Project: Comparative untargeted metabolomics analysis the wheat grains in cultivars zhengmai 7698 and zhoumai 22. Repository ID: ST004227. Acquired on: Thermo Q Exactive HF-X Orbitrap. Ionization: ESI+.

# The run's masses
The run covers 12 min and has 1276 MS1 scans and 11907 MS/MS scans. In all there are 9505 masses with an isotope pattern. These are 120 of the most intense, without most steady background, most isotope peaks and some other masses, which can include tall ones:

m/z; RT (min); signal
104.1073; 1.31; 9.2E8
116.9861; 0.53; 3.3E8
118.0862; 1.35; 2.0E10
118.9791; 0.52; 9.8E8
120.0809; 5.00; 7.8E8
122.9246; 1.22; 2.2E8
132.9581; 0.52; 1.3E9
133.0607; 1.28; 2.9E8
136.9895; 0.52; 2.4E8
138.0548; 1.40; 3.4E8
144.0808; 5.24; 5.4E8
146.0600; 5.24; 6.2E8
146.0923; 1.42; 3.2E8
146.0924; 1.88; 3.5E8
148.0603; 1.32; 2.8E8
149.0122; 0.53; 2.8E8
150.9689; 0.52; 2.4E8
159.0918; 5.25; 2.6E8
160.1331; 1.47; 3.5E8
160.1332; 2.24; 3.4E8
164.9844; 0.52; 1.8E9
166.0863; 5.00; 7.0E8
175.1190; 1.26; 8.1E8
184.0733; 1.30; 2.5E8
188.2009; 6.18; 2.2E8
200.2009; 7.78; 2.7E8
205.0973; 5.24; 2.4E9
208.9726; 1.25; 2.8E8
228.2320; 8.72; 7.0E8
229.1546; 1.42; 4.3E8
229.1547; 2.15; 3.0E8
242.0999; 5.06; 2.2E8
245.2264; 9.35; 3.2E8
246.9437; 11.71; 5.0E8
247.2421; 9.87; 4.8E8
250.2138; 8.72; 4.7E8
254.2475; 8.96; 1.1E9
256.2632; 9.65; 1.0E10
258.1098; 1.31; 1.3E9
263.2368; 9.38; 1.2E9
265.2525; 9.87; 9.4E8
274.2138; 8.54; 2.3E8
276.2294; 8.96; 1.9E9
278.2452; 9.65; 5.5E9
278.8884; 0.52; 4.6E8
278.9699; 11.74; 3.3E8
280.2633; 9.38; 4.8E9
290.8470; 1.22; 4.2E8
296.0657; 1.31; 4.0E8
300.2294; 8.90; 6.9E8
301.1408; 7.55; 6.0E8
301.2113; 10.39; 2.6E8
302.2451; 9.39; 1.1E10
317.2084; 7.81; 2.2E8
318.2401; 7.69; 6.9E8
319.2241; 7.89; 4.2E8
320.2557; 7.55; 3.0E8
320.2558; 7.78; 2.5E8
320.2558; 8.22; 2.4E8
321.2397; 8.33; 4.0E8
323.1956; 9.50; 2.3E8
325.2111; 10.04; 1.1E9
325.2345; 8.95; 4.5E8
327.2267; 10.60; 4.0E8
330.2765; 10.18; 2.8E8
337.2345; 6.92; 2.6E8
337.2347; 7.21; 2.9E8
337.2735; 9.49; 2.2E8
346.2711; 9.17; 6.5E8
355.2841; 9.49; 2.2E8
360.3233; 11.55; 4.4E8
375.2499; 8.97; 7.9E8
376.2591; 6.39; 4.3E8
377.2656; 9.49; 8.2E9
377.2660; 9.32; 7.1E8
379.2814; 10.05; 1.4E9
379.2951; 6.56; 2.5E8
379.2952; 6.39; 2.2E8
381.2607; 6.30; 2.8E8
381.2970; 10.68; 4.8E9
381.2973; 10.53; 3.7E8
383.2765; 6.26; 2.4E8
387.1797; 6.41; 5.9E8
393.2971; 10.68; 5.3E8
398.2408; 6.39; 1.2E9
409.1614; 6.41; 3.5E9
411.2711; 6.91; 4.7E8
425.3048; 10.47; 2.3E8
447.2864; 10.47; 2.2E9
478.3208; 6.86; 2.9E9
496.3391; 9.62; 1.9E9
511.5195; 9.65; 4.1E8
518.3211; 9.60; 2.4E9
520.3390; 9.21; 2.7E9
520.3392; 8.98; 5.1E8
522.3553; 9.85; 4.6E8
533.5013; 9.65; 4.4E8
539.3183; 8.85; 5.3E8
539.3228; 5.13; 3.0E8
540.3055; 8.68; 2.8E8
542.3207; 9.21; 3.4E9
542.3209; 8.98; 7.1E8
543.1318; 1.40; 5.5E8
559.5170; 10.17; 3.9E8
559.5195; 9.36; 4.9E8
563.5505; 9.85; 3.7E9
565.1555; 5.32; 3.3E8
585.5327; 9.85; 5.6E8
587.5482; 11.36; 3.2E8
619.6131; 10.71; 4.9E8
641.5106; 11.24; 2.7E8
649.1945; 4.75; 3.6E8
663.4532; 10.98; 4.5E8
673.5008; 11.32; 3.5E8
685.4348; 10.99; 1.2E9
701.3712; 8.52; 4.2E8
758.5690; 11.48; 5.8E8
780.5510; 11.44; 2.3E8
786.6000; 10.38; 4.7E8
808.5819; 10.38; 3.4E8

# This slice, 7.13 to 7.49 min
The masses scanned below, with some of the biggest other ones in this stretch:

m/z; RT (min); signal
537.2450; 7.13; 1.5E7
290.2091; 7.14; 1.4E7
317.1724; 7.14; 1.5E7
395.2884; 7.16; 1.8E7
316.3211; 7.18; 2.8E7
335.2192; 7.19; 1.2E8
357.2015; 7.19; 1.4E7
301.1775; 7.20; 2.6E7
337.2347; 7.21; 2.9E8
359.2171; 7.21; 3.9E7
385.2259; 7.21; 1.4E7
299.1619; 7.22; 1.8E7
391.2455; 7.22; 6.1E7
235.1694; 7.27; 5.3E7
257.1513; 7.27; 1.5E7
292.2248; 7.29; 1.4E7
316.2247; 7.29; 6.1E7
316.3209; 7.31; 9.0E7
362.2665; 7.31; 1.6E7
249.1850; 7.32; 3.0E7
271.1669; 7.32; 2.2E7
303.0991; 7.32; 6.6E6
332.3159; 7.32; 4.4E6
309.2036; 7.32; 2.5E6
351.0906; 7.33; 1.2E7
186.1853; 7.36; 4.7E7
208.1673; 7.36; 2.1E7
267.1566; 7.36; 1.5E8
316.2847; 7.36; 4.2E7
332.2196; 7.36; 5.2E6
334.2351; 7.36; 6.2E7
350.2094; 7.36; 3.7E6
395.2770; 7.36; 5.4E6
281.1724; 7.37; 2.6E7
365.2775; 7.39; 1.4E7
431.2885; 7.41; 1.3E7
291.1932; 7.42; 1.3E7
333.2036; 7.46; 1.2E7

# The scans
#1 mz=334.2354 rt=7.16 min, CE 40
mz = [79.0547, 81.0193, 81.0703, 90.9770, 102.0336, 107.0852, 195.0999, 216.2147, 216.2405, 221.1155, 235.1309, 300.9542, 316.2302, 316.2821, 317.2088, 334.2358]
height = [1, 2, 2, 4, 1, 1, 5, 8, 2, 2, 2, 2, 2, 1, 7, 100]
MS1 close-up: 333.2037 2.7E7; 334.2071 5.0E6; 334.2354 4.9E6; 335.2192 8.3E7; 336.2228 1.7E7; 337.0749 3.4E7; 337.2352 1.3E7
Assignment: C18H33NNaO3+; most likely C18H33NO3 as [M+Na]+. No structure assigned. A better scan would help confirm this. (p = 0.81) The spectrum may be mixed.
Annotated peaks: 334.2358 = C18H33NNaO3+ (precursor); 317.2088 = C18H30NaO3+ (loss of NH3); 235.1309 = C12H20NaO3+ (loss of C6H13N); 221.1155 = C11H18NaO3+; 195.0999 = C9H16NaO3+; 107.0852 = C8H11+; 102.0336 = C7H4N+; 81.0703 = C6H9+; 79.0547 = C6H7+

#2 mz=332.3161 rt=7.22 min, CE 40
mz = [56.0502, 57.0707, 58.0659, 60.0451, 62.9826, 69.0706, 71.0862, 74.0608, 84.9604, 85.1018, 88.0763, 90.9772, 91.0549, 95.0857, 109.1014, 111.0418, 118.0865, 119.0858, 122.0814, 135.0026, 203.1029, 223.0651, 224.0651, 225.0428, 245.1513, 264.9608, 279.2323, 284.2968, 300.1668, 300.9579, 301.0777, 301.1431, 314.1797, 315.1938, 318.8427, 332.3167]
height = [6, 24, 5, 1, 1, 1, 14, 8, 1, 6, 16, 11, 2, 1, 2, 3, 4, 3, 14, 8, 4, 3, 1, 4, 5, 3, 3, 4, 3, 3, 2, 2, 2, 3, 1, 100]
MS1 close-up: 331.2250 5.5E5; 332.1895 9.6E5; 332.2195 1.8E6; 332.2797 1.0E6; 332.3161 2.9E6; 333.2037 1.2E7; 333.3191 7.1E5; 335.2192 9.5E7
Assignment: Best ion formula, uncertain: C19H42NO3+. (p = 0.77) The spectrum may be mixed.
Annotated peaks: 332.3167 = C19H42NO3+ (precursor); 284.2968 = C18H38NO+ (loss of CH4O2); 122.0814 = C4H12NO3+; 119.0858 = C9H11+; 118.0865 = C5H12NO2+; 109.1014 = C8H13+; 95.0857 = C7H11+; 91.0549 = C7H7+; 88.0763 = C4H10NO+; 85.1018 = C6H13+; 74.0608 = C3H8NO+; 71.0862 = C5H11+; 69.0706 = C5H9+; 60.0451 = C2H6NO+; 58.0659 = C3H8N+; 57.0707 = C4H9+; 56.0502 = C3H6N+

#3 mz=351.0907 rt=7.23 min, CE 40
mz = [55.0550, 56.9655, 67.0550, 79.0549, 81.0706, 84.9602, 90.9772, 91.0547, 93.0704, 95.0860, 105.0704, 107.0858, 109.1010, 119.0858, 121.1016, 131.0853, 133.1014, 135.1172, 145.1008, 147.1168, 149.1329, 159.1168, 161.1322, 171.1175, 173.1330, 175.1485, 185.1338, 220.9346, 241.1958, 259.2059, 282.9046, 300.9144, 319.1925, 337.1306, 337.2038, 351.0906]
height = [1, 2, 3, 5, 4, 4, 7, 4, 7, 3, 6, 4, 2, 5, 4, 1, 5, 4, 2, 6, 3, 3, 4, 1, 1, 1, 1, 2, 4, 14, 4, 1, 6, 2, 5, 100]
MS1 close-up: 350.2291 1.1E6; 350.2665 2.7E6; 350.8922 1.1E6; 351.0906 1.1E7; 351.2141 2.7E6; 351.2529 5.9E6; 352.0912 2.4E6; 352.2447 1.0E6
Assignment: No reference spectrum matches. No formula scored well. Fragments with one fitting formula: 173.1330 C13H17+, 171.1175 C13H15+, 161.1322 C12H17+, 159.1168 C12H15+, 149.1329 C11H17+, 147.1168 C11H15+, 135.1172 C10H15+, 133.1014 C10H13+, 131.0853 C10H11+, 121.1016 C9H13+, 119.0858 C9H11+, 109.1010 C8H13+, 107.0858 C8H11+, 105.0704 C8H9+, 95.0860 C7H11+, 93.0704 C7H9+, 91.0547 C7H7+, 81.0706 C6H9+, 79.0549 C6H7+, 67.0550 C5H7+, 55.0550 C4H7+. Possible markers: 91.0547 (benzyl or tropylium). The spectrum may be mixed.

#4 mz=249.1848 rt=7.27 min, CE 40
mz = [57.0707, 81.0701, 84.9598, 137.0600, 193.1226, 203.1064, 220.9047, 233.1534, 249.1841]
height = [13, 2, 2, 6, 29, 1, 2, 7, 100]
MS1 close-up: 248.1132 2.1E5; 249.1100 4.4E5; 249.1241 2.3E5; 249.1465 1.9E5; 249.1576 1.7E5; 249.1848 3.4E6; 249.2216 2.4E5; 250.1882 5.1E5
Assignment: [M+H]+ of C16H24O2; best candidate, uncertain: 3',5'-Bis(tert-butyl)-4'-hydroxyacetophenone, CC(=O)c1cc(C(C)(C)C)c(O)c(C(C)(C)C)c1. (p = 0.61).
Annotated peaks: 249.1841 = C16H25O2+ (precursor); 233.1534 = C15H21O2+ (loss of CH4); 193.1226 = C12H17O2+ (loss of C4H8); 137.0600 = C8H9O2+; 81.0701 = C6H9+; 57.0707 = C4H9+
Chance of each structure for C16H24O2 [M+H]+: 3',5'-Bis(tert-butyl)-4'-hydroxyacetophenone, CC(=O)c1cc(C(C)(C)C)c(O)c(C(C)(C)C)c1: 61%; none of these: 39%

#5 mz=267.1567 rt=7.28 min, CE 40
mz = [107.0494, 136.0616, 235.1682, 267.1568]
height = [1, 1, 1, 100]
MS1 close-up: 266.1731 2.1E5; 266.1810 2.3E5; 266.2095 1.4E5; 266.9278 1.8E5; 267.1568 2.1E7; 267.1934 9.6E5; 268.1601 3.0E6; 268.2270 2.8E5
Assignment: Best ion formula, uncertain: C13H24NaO4+. This ion alone may not settle the call.

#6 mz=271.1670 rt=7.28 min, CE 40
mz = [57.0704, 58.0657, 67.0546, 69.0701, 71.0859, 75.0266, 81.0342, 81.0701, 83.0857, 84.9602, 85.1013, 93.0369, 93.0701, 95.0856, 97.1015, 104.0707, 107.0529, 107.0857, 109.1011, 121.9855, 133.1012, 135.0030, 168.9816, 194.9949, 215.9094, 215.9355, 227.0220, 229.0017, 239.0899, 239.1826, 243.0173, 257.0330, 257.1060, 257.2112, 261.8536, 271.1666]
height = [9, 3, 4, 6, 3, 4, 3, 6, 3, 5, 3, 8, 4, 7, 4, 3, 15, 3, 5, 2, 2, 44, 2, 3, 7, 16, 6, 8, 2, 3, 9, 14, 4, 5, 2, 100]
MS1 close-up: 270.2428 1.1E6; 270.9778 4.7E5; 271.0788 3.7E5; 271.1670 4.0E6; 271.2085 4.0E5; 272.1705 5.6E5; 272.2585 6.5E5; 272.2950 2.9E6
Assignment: Appears at about the same time as scan 4, and together they fit one molecule, C16H24O2, as [M+H]+ there and [M+Na]+ here. So this ion is probably C16H24NaO2+.

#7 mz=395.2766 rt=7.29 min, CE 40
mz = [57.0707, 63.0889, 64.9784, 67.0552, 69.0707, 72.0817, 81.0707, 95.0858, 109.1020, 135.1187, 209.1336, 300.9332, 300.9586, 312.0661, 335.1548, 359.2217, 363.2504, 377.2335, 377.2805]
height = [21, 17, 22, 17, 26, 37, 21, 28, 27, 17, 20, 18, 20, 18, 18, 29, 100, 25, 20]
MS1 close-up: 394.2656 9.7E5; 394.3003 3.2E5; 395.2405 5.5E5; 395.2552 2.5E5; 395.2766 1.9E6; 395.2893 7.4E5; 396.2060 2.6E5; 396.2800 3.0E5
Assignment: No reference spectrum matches. No formula scored well. Losses from the precursor: CH4O to 363.2504. Fragments with one fitting formula: 109.1020 C8H13+, 95.0858 C7H11+, 81.0707 C6H9+, 72.0817 C4H10N+, 69.0707 C5H9+, 57.0707 C4H9+.

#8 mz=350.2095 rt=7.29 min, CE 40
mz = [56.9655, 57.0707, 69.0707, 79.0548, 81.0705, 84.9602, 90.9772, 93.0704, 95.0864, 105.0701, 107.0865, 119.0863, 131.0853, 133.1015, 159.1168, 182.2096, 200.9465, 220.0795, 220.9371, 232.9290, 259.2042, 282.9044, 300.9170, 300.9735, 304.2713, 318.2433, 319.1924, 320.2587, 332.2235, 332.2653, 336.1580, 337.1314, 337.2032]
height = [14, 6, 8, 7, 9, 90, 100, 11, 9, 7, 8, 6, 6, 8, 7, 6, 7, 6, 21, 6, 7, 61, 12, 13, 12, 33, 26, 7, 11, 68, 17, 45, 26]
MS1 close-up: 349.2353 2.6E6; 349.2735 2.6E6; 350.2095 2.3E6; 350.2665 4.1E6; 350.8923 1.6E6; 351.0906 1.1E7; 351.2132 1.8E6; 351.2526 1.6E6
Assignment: Appears at about the same time as scan 1, and together they fit one molecule, C18H33NO3, as [M+Na]+ there and [M+K]+ here. From this scan alone: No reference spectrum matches. No formula scored well. Fragments with one fitting formula: 159.1168 C12H15+, 133.1015 C10H13+, 131.0853 C10H11+, 119.0863 C9H11+, 107.0865 C8H11+, 105.0701 C8H9+, 95.0864 C7H11+, 93.0704 C7H9+, 81.0705 C6H9+, 79.0548 C6H7+, 69.0707 C5H9+, 57.0707 C4H9+. The spectrum may be mixed.

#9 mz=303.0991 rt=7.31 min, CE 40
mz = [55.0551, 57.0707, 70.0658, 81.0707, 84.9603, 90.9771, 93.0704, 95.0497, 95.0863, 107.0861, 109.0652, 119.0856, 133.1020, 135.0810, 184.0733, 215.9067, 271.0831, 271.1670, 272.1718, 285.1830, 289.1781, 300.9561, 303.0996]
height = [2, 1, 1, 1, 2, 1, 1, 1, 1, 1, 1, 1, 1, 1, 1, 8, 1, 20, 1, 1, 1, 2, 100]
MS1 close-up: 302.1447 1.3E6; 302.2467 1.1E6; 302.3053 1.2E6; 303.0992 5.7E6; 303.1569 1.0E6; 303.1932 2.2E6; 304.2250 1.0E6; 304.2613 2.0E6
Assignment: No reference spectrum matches. No formula scored well. Fragments with one fitting formula: 109.0652 C7H9O+, 107.0861 C8H11+, 95.0863 C7H11+, 95.0497 C6H7O+, 81.0707 C6H9+, 55.0551 C4H7+.

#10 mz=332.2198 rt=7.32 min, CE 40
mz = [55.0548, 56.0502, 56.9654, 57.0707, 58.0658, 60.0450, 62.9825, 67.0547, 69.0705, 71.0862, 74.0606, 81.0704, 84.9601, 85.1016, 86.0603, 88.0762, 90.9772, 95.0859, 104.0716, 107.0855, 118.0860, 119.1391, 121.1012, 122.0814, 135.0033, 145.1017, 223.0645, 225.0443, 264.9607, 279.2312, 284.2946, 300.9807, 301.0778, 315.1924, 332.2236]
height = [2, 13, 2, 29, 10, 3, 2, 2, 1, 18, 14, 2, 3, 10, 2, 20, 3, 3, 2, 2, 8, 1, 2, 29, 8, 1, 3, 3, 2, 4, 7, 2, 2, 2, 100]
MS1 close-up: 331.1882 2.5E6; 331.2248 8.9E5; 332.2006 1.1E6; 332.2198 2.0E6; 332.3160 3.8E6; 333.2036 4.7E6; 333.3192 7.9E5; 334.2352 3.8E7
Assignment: Best ion formula, uncertain: C20H30NO3+. (p = 0.63) The spectrum may be mixed.
Annotated peaks: 332.2236 = C20H30NO3+ (precursor); 145.1017 = C11H13+; 122.0814 = C4H12NO3+; 121.1012 = C9H13+; 118.0860 = C5H12NO2+; 107.0855 = C8H11+; 104.0716 = C4H10NO2+; 95.0859 = C7H11+; 88.0762 = C4H10NO+; 86.0603 = C4H8NO+; 85.1016 = C6H13+; 81.0704 = C6H9+; 74.0606 = C3H8NO+; 71.0862 = C5H11+; 69.0705 = C5H9+; 67.0547 = C5H7+; 60.0450 = C2H6NO+; 58.0658 = C3H8N+; 57.0707 = C4H9+; 56.0502 = C3H6N+; 55.0548 = C4H7+

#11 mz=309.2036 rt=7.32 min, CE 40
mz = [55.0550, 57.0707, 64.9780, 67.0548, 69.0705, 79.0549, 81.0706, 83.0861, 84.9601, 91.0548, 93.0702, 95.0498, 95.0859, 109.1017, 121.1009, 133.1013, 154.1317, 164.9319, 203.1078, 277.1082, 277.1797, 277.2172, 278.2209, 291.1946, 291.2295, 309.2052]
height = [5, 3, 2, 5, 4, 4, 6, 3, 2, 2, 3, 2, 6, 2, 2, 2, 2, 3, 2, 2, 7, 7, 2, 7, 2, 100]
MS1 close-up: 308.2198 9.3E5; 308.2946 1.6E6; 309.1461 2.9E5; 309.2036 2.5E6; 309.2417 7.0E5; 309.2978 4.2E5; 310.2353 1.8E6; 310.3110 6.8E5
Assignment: Best ion formula, uncertain: C16H30NaO4+. The call may need more than this one scan. (p = 0.82).
Annotated peaks: 309.2052 = C16H30NaO4+ (precursor); 291.1946 = C16H28NaO3+ (loss of H2O); 133.1013 = C10H13+; 121.1009 = C9H13+; 109.1017 = C8H13+; 95.0859 = C7H11+; 95.0498 = C6H7O+; 93.0702 = C7H9+; 91.0548 = C7H7+; 83.0861 = C6H11+; 81.0706 = C6H9+; 79.0549 = C6H7+; 69.0705 = C5H9+; 67.0548 = C5H7+; 57.0707 = C4H9+; 55.0550 = C4H7+

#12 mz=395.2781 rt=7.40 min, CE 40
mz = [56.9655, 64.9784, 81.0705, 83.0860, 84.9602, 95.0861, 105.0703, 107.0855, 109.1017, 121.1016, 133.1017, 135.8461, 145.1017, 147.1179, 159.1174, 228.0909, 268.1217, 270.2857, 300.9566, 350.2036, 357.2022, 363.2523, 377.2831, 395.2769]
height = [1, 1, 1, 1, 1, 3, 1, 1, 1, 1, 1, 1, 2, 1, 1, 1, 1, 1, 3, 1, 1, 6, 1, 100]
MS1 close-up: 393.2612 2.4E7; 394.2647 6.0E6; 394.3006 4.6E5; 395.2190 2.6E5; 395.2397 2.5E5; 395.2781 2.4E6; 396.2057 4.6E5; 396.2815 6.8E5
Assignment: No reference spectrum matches. No formula scored well. Losses from the precursor: CH4O to 363.2523. Fragments with one fitting formula: 159.1174 C12H15+, 147.1179 C11H15+, 145.1017 C11H13+, 133.1017 C10H13+, 121.1016 C9H13+, 109.1017 C8H13+, 107.0855 C8H11+, 105.0703 C8H9+, 95.0861 C7H11+, 83.0860 C6H11+, 81.0705 C6H9+.

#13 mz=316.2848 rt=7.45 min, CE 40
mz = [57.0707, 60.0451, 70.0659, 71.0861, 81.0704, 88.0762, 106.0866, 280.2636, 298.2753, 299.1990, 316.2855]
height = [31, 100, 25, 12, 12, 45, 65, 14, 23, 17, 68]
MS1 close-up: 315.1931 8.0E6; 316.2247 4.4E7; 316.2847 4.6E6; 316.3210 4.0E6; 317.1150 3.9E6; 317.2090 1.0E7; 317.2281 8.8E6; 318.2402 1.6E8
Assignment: C18H38NO3+; most likely C18H37NO3 as [M+H]+. No structure assigned. (p = 0.83) The spectrum may be mixed.
Annotated peaks: 316.2855 = C18H38NO3+ (precursor); 298.2753 = C18H36NO2+ (loss of H2O); 280.2636 = C18H34NO+ (loss of 2 H2O); 106.0866 = C4H12NO2+; 88.0762 = C4H10NO+; 81.0704 = C6H9+; 71.0861 = C5H11+; 70.0659 = C4H8N+; 60.0451 = C2H6NO+; 57.0707 = C4H9+
Chance of each structure for C18H37NO3 [M+H]+: 2-(hydroxymethyl)-5-tridecylpyrrolidine-3,4-diol, CCCCCCCCCCCCCC1NC(CO)C(O)C1O: 10%; none of these: 90%

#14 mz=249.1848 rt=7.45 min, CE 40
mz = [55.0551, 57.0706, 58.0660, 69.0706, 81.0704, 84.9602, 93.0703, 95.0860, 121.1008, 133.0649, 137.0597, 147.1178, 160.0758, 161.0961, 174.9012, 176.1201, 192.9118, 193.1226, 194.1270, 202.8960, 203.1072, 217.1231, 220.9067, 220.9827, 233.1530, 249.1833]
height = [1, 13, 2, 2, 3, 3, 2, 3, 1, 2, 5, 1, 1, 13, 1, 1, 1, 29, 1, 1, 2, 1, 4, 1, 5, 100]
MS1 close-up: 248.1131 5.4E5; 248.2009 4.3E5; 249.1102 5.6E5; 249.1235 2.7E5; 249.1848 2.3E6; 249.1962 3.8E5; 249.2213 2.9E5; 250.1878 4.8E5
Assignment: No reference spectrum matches. Formula candidates: C16H25O2+ 0.81. Assuming C16H25O2+: assigned ions: 193.1226 C12H17O2+, 161.0961 C11H13O+, 147.1178 C11H15+, 137.0597 C8H9O2+, 133.0649 C9H9O+, 121.1008 C9H13+, 95.0860 C7H11+, 93.0703 C7H9+, 81.0704 C6H9+, 69.0706 C5H9+, 57.0706 C4H9+, 55.0551 C4H7+. Losses from the precursor: C4H8 to 193.1226.

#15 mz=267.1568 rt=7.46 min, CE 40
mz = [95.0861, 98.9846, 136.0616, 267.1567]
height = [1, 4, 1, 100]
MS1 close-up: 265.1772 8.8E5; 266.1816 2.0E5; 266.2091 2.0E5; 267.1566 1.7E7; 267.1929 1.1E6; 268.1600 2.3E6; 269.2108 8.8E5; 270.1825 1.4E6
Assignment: C13H24NaO4+; most likely C13H24O4 as [M+Na]+. No structure assigned. (p = 0.75). Class: Fatty Acyls. This ion alone may not settle the call.
Annotated peaks: 267.1567 = C13H24NaO4+ (precursor); 95.0861 = C7H11+

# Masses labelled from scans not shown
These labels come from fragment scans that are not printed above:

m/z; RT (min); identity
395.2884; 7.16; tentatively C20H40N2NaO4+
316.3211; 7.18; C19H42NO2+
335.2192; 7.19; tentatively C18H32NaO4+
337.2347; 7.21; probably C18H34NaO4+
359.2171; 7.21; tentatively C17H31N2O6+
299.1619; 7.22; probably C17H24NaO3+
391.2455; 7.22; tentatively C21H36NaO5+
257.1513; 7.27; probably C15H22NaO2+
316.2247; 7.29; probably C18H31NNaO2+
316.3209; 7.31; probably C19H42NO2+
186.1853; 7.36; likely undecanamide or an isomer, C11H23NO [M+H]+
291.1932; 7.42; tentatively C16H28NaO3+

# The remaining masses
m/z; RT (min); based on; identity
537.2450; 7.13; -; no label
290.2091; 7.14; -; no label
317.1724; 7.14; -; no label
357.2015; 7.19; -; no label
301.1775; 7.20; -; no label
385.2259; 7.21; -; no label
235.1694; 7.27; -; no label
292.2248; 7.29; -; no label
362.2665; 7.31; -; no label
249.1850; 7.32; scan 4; tentatively 3',5'-Bis(tert-butyl)-4'-hydroxyacetophenone, C16H24O2 [M+H]+, usually a lab contaminant
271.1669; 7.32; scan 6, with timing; probably [M+Na]+ of the molecule that gives 249.1850 (tentatively 3',5'-Bis(tert-butyl)-4'-hydroxyacetophenone), usually a lab contaminant
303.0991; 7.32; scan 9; no label
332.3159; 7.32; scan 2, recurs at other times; tentatively C19H42NO3+ (the spectrum may be mixed) (perhaps background, or a peak's tail)
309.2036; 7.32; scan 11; tentatively C16H30NaO4+
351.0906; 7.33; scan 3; no label
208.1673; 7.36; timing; probably [M+Na]+ of the molecule that gives 186.1853 (likely undecanamide or an isomer)
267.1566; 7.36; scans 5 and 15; probably C13H24O4 [M+Na]+
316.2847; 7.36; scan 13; probably C18H37NO3 [M+H]+ (the spectrum may be mixed)
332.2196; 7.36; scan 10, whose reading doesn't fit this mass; no label
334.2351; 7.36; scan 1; probably C18H33NO3 [M+Na]+ (the spectrum may be mixed)
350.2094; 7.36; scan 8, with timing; probably [M+K]+ of the molecule that gives 334.2351 (C18H33NO3)
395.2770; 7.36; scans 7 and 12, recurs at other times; no label (perhaps background, or a peak's tail)
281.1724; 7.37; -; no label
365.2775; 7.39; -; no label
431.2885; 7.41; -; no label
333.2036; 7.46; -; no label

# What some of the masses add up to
- At 7.32 min, 2 masses probably come from one molecule, tentatively 3',5'-Bis(tert-butyl)-4'-hydroxyacetophenone (C16H24O2), usually a lab contaminant: 249.1850 [M+H]+ and 271.1669 [M+Na]+.
- At 7.36 min, 2 masses probably come from one molecule, likely undecanamide or an isomer (C11H23NO): 186.1853 [M+H]+ and 208.1673 [M+Na]+.
- At 7.36 min, 2 masses probably come from one molecule, C18H33NO3: 334.2351 [M+Na]+ and 350.2094 [M+K]+.